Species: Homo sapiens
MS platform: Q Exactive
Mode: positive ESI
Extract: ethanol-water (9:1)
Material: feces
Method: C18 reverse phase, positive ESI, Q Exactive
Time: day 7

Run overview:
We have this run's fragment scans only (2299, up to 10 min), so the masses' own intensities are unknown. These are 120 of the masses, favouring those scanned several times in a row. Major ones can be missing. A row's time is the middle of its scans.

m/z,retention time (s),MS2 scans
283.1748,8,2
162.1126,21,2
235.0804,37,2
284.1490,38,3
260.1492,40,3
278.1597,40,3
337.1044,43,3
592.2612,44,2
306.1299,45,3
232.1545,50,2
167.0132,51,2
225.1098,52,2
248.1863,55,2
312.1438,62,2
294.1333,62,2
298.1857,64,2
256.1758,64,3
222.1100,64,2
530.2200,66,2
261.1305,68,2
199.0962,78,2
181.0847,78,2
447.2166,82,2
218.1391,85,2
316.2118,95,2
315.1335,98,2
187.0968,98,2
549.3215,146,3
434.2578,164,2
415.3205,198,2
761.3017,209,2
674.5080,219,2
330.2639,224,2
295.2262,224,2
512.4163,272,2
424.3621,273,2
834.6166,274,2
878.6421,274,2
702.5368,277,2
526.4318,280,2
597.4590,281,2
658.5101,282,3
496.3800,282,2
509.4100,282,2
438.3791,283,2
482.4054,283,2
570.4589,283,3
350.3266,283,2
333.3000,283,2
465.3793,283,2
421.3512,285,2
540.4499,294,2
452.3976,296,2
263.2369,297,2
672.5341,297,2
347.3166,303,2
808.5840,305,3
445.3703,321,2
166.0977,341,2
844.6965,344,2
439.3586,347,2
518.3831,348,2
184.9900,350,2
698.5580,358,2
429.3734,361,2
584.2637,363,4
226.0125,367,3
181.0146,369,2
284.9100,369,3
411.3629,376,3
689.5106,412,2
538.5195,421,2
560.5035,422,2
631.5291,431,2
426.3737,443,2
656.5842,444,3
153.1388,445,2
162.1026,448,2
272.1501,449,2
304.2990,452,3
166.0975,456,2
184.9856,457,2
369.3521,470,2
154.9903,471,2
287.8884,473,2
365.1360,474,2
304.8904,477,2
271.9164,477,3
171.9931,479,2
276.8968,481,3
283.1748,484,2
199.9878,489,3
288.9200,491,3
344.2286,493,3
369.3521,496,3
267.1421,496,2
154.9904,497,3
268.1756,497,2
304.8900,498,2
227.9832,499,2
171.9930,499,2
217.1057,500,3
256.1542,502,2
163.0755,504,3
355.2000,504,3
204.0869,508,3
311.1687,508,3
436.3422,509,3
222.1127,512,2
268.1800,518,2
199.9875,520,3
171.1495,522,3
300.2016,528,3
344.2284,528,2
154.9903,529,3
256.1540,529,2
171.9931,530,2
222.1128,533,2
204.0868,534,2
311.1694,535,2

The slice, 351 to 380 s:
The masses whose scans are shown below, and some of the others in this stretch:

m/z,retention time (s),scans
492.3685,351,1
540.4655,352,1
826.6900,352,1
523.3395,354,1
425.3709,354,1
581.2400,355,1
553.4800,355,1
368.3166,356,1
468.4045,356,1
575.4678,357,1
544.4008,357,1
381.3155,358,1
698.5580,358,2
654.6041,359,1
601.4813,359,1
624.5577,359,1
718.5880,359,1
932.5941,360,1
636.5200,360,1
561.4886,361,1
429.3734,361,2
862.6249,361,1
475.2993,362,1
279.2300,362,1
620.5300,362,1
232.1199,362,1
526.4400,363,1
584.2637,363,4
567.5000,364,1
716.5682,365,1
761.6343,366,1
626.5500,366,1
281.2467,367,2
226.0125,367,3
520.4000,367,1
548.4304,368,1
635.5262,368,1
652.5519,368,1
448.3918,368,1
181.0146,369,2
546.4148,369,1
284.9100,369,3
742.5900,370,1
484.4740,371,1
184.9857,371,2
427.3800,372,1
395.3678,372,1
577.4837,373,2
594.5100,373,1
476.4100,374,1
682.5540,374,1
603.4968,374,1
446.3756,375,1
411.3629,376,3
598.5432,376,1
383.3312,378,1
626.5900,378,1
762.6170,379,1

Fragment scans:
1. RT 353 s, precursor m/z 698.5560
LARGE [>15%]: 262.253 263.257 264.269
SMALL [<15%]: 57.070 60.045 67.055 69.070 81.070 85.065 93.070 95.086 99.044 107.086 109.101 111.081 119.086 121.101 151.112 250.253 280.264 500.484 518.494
A weak lead: HexCer 34:2;O2, C40H75NO8, [M+H]+. (p = 0.66).
Fragment ions: 518.494 C34H64NO2+; 280.264 C18H34NO+; 264.269 C18H34N+; 262.253 C18H32N+; 250.253 C17H32N+; 109.101 C8H13+; 107.086 C8H11+; 95.086 C7H11+; 93.070 C7H9+; 81.070 C6H9+; 69.070 C5H9+; 57.070 C4H9+

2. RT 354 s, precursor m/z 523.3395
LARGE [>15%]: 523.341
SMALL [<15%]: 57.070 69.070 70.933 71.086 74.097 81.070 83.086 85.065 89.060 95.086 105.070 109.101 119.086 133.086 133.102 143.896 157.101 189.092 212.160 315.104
Small ions: 157.101 C12H13+, 133.102 C10H13+, 119.086 C9H11+, 109.101 C8H13+, 105.070 C8H9+, 95.086 C7H11+, 89.060 C4H9O2+, 83.086 C6H11+, 81.070 C6H9+, 74.097 C4H12N+, 71.086 C5H11+, 69.070 C5H9+, 57.070 C4H9+. Candidate ion formulas, none certain: C28H47N2O7+, score 0.11. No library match.

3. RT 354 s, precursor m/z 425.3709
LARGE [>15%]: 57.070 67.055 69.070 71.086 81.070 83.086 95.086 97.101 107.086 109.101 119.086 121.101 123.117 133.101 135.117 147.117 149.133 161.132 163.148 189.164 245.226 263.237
Small ions: 163.148 C12H19+, 161.132 C12H17+, 149.133 C11H17+, 147.117 C11H15+, 135.117 C10H15+, 133.101 C10H13+, 123.117 C9H15+, 121.101 C9H13+, 119.086 C9H11+, 109.101 C8H13+, 107.086 C8H11+, 97.101 C7H13+, 95.086 C7H11+, 83.086 C6H11+, 81.070 C6H9+, 71.086 C5H11+, 69.070 C5H9+, 67.055 C5H7+, 57.070 C4H9+. No formula scored well. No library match.

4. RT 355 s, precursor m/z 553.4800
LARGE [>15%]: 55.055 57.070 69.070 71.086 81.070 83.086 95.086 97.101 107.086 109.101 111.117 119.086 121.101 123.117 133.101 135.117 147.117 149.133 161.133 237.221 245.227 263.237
Ion formula probably C34H65O5+. (p = 0.69).
Fragment ions: 263.237 C18H31O+; 245.227 C18H29+; 237.221 C16H29O+; 161.133 C12H17+; 149.133 C11H17+; 147.117 C11H15+; 135.117 C10H15+; 133.101 C10H13+; 123.117 C9H15+; 121.101 C9H13+; 119.086 C9H11+; 111.117 C8H15+; 109.101 C8H13+; 107.086 C8H11+; 97.101 C7H13+; 95.086 C7H11+; 83.086 C6H11+; 81.070 C6H9+; 71.086 C5H11+; 69.070 C5H9+; 57.070 C4H9+; 55.055 C4H7+

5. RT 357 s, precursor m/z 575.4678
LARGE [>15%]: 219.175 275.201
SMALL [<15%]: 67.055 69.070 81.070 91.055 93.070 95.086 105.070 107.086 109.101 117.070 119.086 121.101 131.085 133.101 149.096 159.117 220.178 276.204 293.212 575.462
Ion formula probably C36H63O5+. A better scan would help confirm this. (p = 0.73).
Fragment ions: 575.462 precursor; 293.212 C18H29O3+; 275.201 C18H27O2+; 219.175 C15H23O+; 159.117 C12H15+; 149.096 C10H13O+; 133.101 C10H13+; 131.085 C10H11+; 121.101 C9H13+; 119.086 C9H11+; 117.070 C9H9+; 109.101 C8H13+; 107.086 C8H11+; 105.070 C8H9+; 95.086 C7H11+; 93.070 C7H9+; 91.055 C7H7+; 81.070 C6H9+; 69.070 C5H9+; 67.055 C5H7+

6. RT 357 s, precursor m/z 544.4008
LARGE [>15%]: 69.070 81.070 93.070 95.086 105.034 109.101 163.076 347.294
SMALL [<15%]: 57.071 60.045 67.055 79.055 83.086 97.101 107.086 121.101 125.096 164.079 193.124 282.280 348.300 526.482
Likely formula C33H50O5 ([M+NH4]+, ion C33H54NO5+). (p = 0.82).
Fragment ions: 347.294 C23H39O2+; 282.280 C18H36NO+; 163.076 C10H11O2+; 125.096 C8H13O+; 121.101 C9H13+; 109.101 C8H13+; 107.086 C8H11+; 105.034 C7H5O+; 97.101 C7H13+; 95.086 C7H11+; 93.070 C7H9+; 83.086 C6H11+; 81.070 C6H9+; 79.055 C6H7+; 69.070 C5H9+; 67.055 C5H7+; 57.071 C4H9+

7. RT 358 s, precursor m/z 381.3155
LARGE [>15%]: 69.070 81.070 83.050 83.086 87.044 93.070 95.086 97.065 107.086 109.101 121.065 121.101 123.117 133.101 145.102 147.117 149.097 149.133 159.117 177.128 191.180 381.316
Ion formula probably C27H41O+. A better scan would help confirm this. (p = 0.73).
Fragment ions: 381.316 precursor; 191.180 C14H23+; 177.128 C12H17O+; 159.117 C12H15+; 149.133 C11H17+; 149.097 C10H13O+; 147.117 C11H15+; 145.102 C11H13+; 133.101 C10H13+; 123.117 C9H15+; 121.101 C9H13+; 121.065 C8H9O+; 109.101 C8H13+; 107.086 C8H11+; 97.065 C6H9O+; 95.086 C7H11+; 93.070 C7H9+; 83.086 C6H11+; 83.050 C5H7O+; 81.070 C6H9+; 69.070 C5H9+

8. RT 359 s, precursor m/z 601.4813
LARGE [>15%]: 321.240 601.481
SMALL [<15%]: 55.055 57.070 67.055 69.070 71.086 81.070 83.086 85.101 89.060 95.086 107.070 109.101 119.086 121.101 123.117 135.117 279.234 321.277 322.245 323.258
Small ions: 121.101 C9H13+, 109.101 C8H13+, 95.086 C7H11+, 89.060 C4H9O2+, 85.101 C6H13+, 83.086 C6H11+, 81.070 C6H9+, 71.086 C5H11+, 57.070 C4H9+. Candidate ion formulas, none certain: C33H65N2O7+, score 0.11. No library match.

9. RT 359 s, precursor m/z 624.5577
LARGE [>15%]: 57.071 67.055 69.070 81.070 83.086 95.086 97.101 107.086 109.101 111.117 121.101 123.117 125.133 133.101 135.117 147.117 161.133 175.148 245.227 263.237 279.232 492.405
Likely formula C38H70O5 ([M+NH4]+, ion C38H74NO5+). (p = 0.76).
Ranked candidates for C38H70O5 [M+NH4]+: CCCCCCC(O)CC=CCCCCCCCC(=O)OC(CC=CCCCCCCCC(=O)OCC)CCCCCC (in silico) 6%; 12-(14-hydroxyicos-11-enoyloxy)octadec-9-enoic acid, CCCCCCC(O)CC=CCCCCCCCCCC(=O)OC(CC=CCCCCCCCC(=O)O)CCCCCC 6%; not listed 88%
Fragment ions: 279.232 C18H31O2+; 263.237 C18H31O+; 245.227 C18H29+; 175.148 C13H19+; 161.133 C12H17+; 147.117 C11H15+; 135.117 C10H15+; 133.101 C10H13+; 125.133 C9H17+; 123.117 C9H15+; 121.101 C9H13+; 111.117 C8H15+; 109.101 C8H13+; 107.086 C8H11+; 97.101 C7H13+; 95.086 C7H11+; 83.086 C6H11+; 81.070 C6H9+; 69.070 C5H9+; 67.055 C5H7+; 57.071 C4H9+

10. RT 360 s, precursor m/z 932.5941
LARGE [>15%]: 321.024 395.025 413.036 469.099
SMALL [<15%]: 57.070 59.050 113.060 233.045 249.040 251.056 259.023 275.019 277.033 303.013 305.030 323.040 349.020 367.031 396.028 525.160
Small ions: 59.050 C3H7O+, 57.070 C4H9+. No formula scored well. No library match.

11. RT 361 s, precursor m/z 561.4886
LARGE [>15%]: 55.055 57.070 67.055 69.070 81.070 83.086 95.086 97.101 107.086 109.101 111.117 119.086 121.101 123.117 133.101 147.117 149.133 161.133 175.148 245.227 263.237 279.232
Composition C36H65O4+; not identified further. (p = 1.00).
Fragment ions: 279.232 C18H31O2+; 263.237 C18H31O+; 245.227 C18H29+; 175.148 C13H19+; 161.133 C12H17+; 149.133 C11H17+; 147.117 C11H15+; 133.101 C10H13+; 123.117 C9H15+; 121.101 C9H13+; 119.086 C9H11+; 111.117 C8H15+; 109.101 C8H13+; 107.086 C8H11+; 97.101 C7H13+; 95.086 C7H11+; 83.086 C6H11+; 81.070 C6H9+; 69.070 C5H9+; 67.055 C5H7+; 57.070 C4H9+; 55.055 C4H7+

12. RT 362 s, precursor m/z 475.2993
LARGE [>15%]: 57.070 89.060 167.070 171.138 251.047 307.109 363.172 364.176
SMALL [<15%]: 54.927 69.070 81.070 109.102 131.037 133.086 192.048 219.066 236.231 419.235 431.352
Likely formula C28H43O4P ([M+H]+, ion C28H44O4P+). (p = 0.90). Likely class: Organic phosphoric acids and derivatives.
Ranked candidates for C28H43O4P [M+H]+: bis(2,4-ditert-butylphenyl) hydrogen phosphate, CC(C)(C)c1ccc(OP(=O)(O)Oc2ccc(C(C)(C)C)cc2C(C)(C)C)c(C(C)(C)C)c1 37%; not listed 63%
Fragment ions: 419.235 C24H36O4P+ (loss of C4H8); 363.172 C20H28O4P+; 307.109 C16H20O4P+; 251.047 C12H12O4P+; 109.102 C8H13+; 81.070 C6H9+; 69.070 C5H9+; 57.070 C4H9+

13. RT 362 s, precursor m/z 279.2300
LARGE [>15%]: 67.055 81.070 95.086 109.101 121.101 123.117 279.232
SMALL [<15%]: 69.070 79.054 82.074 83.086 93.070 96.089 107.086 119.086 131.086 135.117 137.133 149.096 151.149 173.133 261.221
Composition C18H31O2+; not identified further. (p = 1.00). Likely class: Fatty Acyls. May be an in-source fragment.
Fragment ions: 279.232 precursor; 261.221 C18H29O+ (loss of H2O); 151.149 C11H19+; 149.096 C10H13O+; 137.133 C10H17+; 135.117 C10H15+; 131.086 C10H11+; 123.117 C9H15+; 121.101 C9H13+; 119.086 C9H11+; 109.101 C8H13+; 107.086 C8H11+; 95.086 C7H11+; 93.070 C7H9+; 83.086 C6H11+; 81.070 C6H9+; 79.054 C6H7+; 69.070 C5H9+; 67.055 C5H7+

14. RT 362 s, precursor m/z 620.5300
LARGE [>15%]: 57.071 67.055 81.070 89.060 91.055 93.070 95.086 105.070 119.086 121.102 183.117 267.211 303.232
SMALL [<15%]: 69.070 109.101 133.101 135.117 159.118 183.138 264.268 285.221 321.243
Small ions: 159.118 C12H15+, 135.117 C10H15+, 133.101 C10H13+, 121.102 C9H13+, 119.086 C9H11+, 109.101 C8H13+, 105.070 C8H9+, 95.086 C7H11+, 93.070 C7H9+, 91.055 C7H7+, 89.060 C4H9O2+, 81.070 C6H9+, 69.070 C5H9+, 67.055 C5H7+, 57.071 C4H9+. No formula scored well. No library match.

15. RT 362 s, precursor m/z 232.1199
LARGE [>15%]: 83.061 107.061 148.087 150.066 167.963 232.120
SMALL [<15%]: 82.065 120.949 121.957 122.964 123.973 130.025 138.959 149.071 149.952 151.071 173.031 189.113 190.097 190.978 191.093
Likely formula C11H13N5O ([M+H]+, ion C11H14N5O+). (p = 0.84).
Fragment ions: 232.120 precursor; 150.066 C7H8N3O+ (loss of C4H6N2); 149.071 C8H9N2O+ (loss of C3H5N3); 148.087 C8H10N3+ (loss of C3H4N2O); 107.061 C6H7N2+; 83.061 C4H7N2+

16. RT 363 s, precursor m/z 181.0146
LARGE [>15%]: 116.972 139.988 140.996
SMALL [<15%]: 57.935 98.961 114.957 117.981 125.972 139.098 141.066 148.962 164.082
Likely inorganic or metal-containing ion. (p = 0.80)

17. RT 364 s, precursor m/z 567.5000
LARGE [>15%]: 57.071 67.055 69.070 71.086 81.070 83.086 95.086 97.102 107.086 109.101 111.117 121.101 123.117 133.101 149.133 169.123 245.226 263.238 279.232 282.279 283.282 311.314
Likely formula C35H66O5 ([M+H]+, ion C35H67O5+). (p = 0.74).
Fragment ions: 279.232 C18H31O2+; 263.238 C18H31O+; 245.226 C18H29+; 169.123 C10H17O2+; 149.133 C11H17+; 133.101 C10H13+; 123.117 C9H15+; 121.101 C9H13+; 111.117 C8H15+; 109.101 C8H13+; 107.086 C8H11+; 97.102 C7H13+; 95.086 C7H11+; 83.086 C6H11+; 81.070 C6H9+; 71.086 C5H11+; 69.070 C5H9+; 67.055 C5H7+; 57.071 C4H9+

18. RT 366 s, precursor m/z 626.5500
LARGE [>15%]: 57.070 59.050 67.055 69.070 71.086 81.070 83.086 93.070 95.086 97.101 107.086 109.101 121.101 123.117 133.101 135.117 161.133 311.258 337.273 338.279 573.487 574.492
Candidate ion formulas, none certain: C41H72NO3+, score 0.67. Assuming C41H72NO3+: assigned product ions: 337.273 C21H37O3+, 311.258 C19H35O3+, 161.133 C12H17+, 135.117 C10H15+, 133.101 C10H13+, 123.117 C9H15+, 121.101 C9H13+, 109.101 C8H13+, 107.086 C8H11+, 97.101 C7H13+, 95.086 C7H11+, 93.070 C7H9+, 83.086 C6H11+, 81.070 C6H9+, 71.086 C5H11+, 69.070 C5H9+, 67.055 C5H7+, 59.050 C3H7O+, 57.070 C4H9+. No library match.

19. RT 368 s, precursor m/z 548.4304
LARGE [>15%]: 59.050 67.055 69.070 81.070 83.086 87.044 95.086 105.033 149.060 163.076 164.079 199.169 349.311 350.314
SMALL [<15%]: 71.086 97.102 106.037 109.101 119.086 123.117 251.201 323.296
Small ions: 123.117 C9H15+, 119.086 C9H11+, 109.101 C8H13+, 97.102 C7H13+, 95.086 C7H11+, 87.044 C4H7O2+, 83.086 C6H11+, 81.070 C6H9+, 71.086 C5H11+, 69.070 C5H9+, 67.055 C5H7+, 59.050 C3H7O+. No formula scored well. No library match.

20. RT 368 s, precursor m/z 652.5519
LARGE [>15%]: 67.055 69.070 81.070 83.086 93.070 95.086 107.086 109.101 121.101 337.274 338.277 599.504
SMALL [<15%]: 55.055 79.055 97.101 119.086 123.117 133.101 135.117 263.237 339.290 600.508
Ion formula probably C39H74NO6+.
Fragment ions: 599.504 C39H67O4+ (loss of 2 H2O + NH3); 339.290 C21H39O3+; 337.274 C21H37O3+; 263.237 C18H31O+; 135.117 C10H15+; 133.101 C10H13+; 123.117 C9H15+; 121.101 C9H13+; 119.086 C9H11+; 109.101 C8H13+; 107.086 C8H11+; 97.101 C7H13+; 95.086 C7H11+; 93.070 C7H9+; 83.086 C6H11+; 81.070 C6H9+; 79.055 C6H7+; 69.070 C5H9+; 67.055 C5H7+; 55.055 C4H7+

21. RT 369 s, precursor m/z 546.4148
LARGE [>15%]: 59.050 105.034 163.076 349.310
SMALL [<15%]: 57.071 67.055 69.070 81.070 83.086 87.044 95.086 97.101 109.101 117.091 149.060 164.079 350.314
Candidate ion formulas, none certain: C33H56NO5+, score 0.82. Assuming C33H56NO5+: fragments: 349.310 C23H41O2+, 163.076 C10H11O2+, 149.060 C9H9O2+, 109.101 C8H13+, 105.034 C7H5O+, 95.086 C7H11+, 83.086 C6H11+, 81.070 C6H9+, 69.070 C5H9+, 67.055 C5H7+, 59.050 C3H7O+. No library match.

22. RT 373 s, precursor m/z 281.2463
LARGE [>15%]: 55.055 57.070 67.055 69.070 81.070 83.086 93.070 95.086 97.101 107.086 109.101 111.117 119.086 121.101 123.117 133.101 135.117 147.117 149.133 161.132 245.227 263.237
Composition C18H33O2+; not identified further. (p = 1.00). Likely class: Fatty Acyls.
Fragment ions: 263.237 C18H31O+ (loss of H2O); 245.227 C18H29+ (loss of 2 H2O); 149.133 C11H17+; 147.117 C11H15+; 135.117 C10H15+; 133.101 C10H13+; 123.117 C9H15+; 121.101 C9H13+; 119.086 C9H11+; 111.117 C8H15+; 109.101 C8H13+; 107.086 C8H11+; 97.101 C7H13+; 95.086 C7H11+; 93.070 C7H9+; 83.086 C6H11+; 81.070 C6H9+; 69.070 C5H9+; 67.055 C5H7+; 57.070 C4H9+; 55.055 C4H7+

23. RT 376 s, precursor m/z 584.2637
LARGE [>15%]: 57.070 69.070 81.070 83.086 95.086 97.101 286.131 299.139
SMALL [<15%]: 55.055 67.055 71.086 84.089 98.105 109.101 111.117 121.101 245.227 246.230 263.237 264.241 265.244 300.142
Small ions: 121.101 C9H13+, 111.117 C8H15+, 109.101 C8H13+, 97.101 C7H13+, 95.086 C7H11+, 83.086 C6H11+, 81.070 C6H9+, 71.086 C5H11+, 69.070 C5H9+, 67.055 C5H7+, 57.070 C4H9+, 55.055 C4H7+. No formula scored well. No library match.

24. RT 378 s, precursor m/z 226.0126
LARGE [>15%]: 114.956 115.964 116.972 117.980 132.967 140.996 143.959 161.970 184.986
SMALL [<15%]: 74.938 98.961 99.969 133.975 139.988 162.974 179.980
Likely inorganic or metal-containing ion. (p = 0.80)

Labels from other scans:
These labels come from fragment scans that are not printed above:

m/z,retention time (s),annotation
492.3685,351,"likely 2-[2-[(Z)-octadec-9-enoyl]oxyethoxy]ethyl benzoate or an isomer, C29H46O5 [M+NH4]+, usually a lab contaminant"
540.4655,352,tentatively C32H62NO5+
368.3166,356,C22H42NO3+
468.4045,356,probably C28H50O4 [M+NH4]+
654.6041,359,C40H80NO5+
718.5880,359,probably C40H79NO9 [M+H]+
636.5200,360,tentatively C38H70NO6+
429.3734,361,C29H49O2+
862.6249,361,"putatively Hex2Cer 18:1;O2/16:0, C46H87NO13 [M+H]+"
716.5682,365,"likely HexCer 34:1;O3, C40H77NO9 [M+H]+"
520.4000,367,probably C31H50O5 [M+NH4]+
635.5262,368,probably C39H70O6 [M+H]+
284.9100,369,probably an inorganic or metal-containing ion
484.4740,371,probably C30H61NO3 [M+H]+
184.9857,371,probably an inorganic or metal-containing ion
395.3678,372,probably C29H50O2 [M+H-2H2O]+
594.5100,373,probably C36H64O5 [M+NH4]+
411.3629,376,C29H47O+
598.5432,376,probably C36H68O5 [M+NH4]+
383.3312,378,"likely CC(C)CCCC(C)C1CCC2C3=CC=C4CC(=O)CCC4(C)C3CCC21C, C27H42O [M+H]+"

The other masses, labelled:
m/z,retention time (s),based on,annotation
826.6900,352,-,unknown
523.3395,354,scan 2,unknown
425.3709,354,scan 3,unknown
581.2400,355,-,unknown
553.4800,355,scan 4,tentatively C34H65O5+
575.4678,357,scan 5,tentatively C36H63O5+
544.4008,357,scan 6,probably C33H50O5 [M+NH4]+
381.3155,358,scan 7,tentatively C27H41O+
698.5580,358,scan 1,"tentatively HexCer 34:2;O2, C40H75NO8 [M+H]+"
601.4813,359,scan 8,unknown
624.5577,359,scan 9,probably C38H70O5 [M+NH4]+
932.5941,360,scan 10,unknown
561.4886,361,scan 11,C36H65O4+
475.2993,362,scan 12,probably C28H43O4P [M+H]+
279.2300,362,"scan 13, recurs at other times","C18H31O2+ (perhaps background, or a peak's tail)"
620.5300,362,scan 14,unknown
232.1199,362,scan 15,probably C11H13N5O [M+H]+
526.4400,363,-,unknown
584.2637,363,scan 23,unknown
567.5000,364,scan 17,probably C35H66O5 [M+H]+
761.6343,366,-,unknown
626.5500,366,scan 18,unknown
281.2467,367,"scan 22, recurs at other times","C18H33O2+ (perhaps background, or a peak's tail)"
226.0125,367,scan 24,probably an inorganic or metal-containing ion
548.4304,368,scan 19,unknown
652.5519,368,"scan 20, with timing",probably [M+NH4]+ of the molecule that gives 635.5262 (C39H70O6)
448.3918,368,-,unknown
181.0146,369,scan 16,probably an inorganic or metal-containing ion
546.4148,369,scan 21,unknown
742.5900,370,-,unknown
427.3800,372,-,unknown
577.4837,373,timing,probably [M+H]+ of the molecule that gives 594.5100 (C36H64O5)
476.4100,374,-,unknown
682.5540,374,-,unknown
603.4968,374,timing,probably [M+Na]+ of the molecule that gives 598.5432 (C36H68O5)
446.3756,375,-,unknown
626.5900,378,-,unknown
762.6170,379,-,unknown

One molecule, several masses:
- At 368 s, 2 masses probably come from one molecule, C39H70O6: 635.5262 [M+H]+ and 652.5519 [M+NH4]+.
- At 373 s, 2 masses probably come from one molecule, C36H64O5: 594.5100 [M+NH4]+ and 577.4837 [M+H]+.
- At 376 s, 2 masses probably come from one molecule, C36H68O5: 598.5432 [M+NH4]+ and 603.4968 [M+Na]+.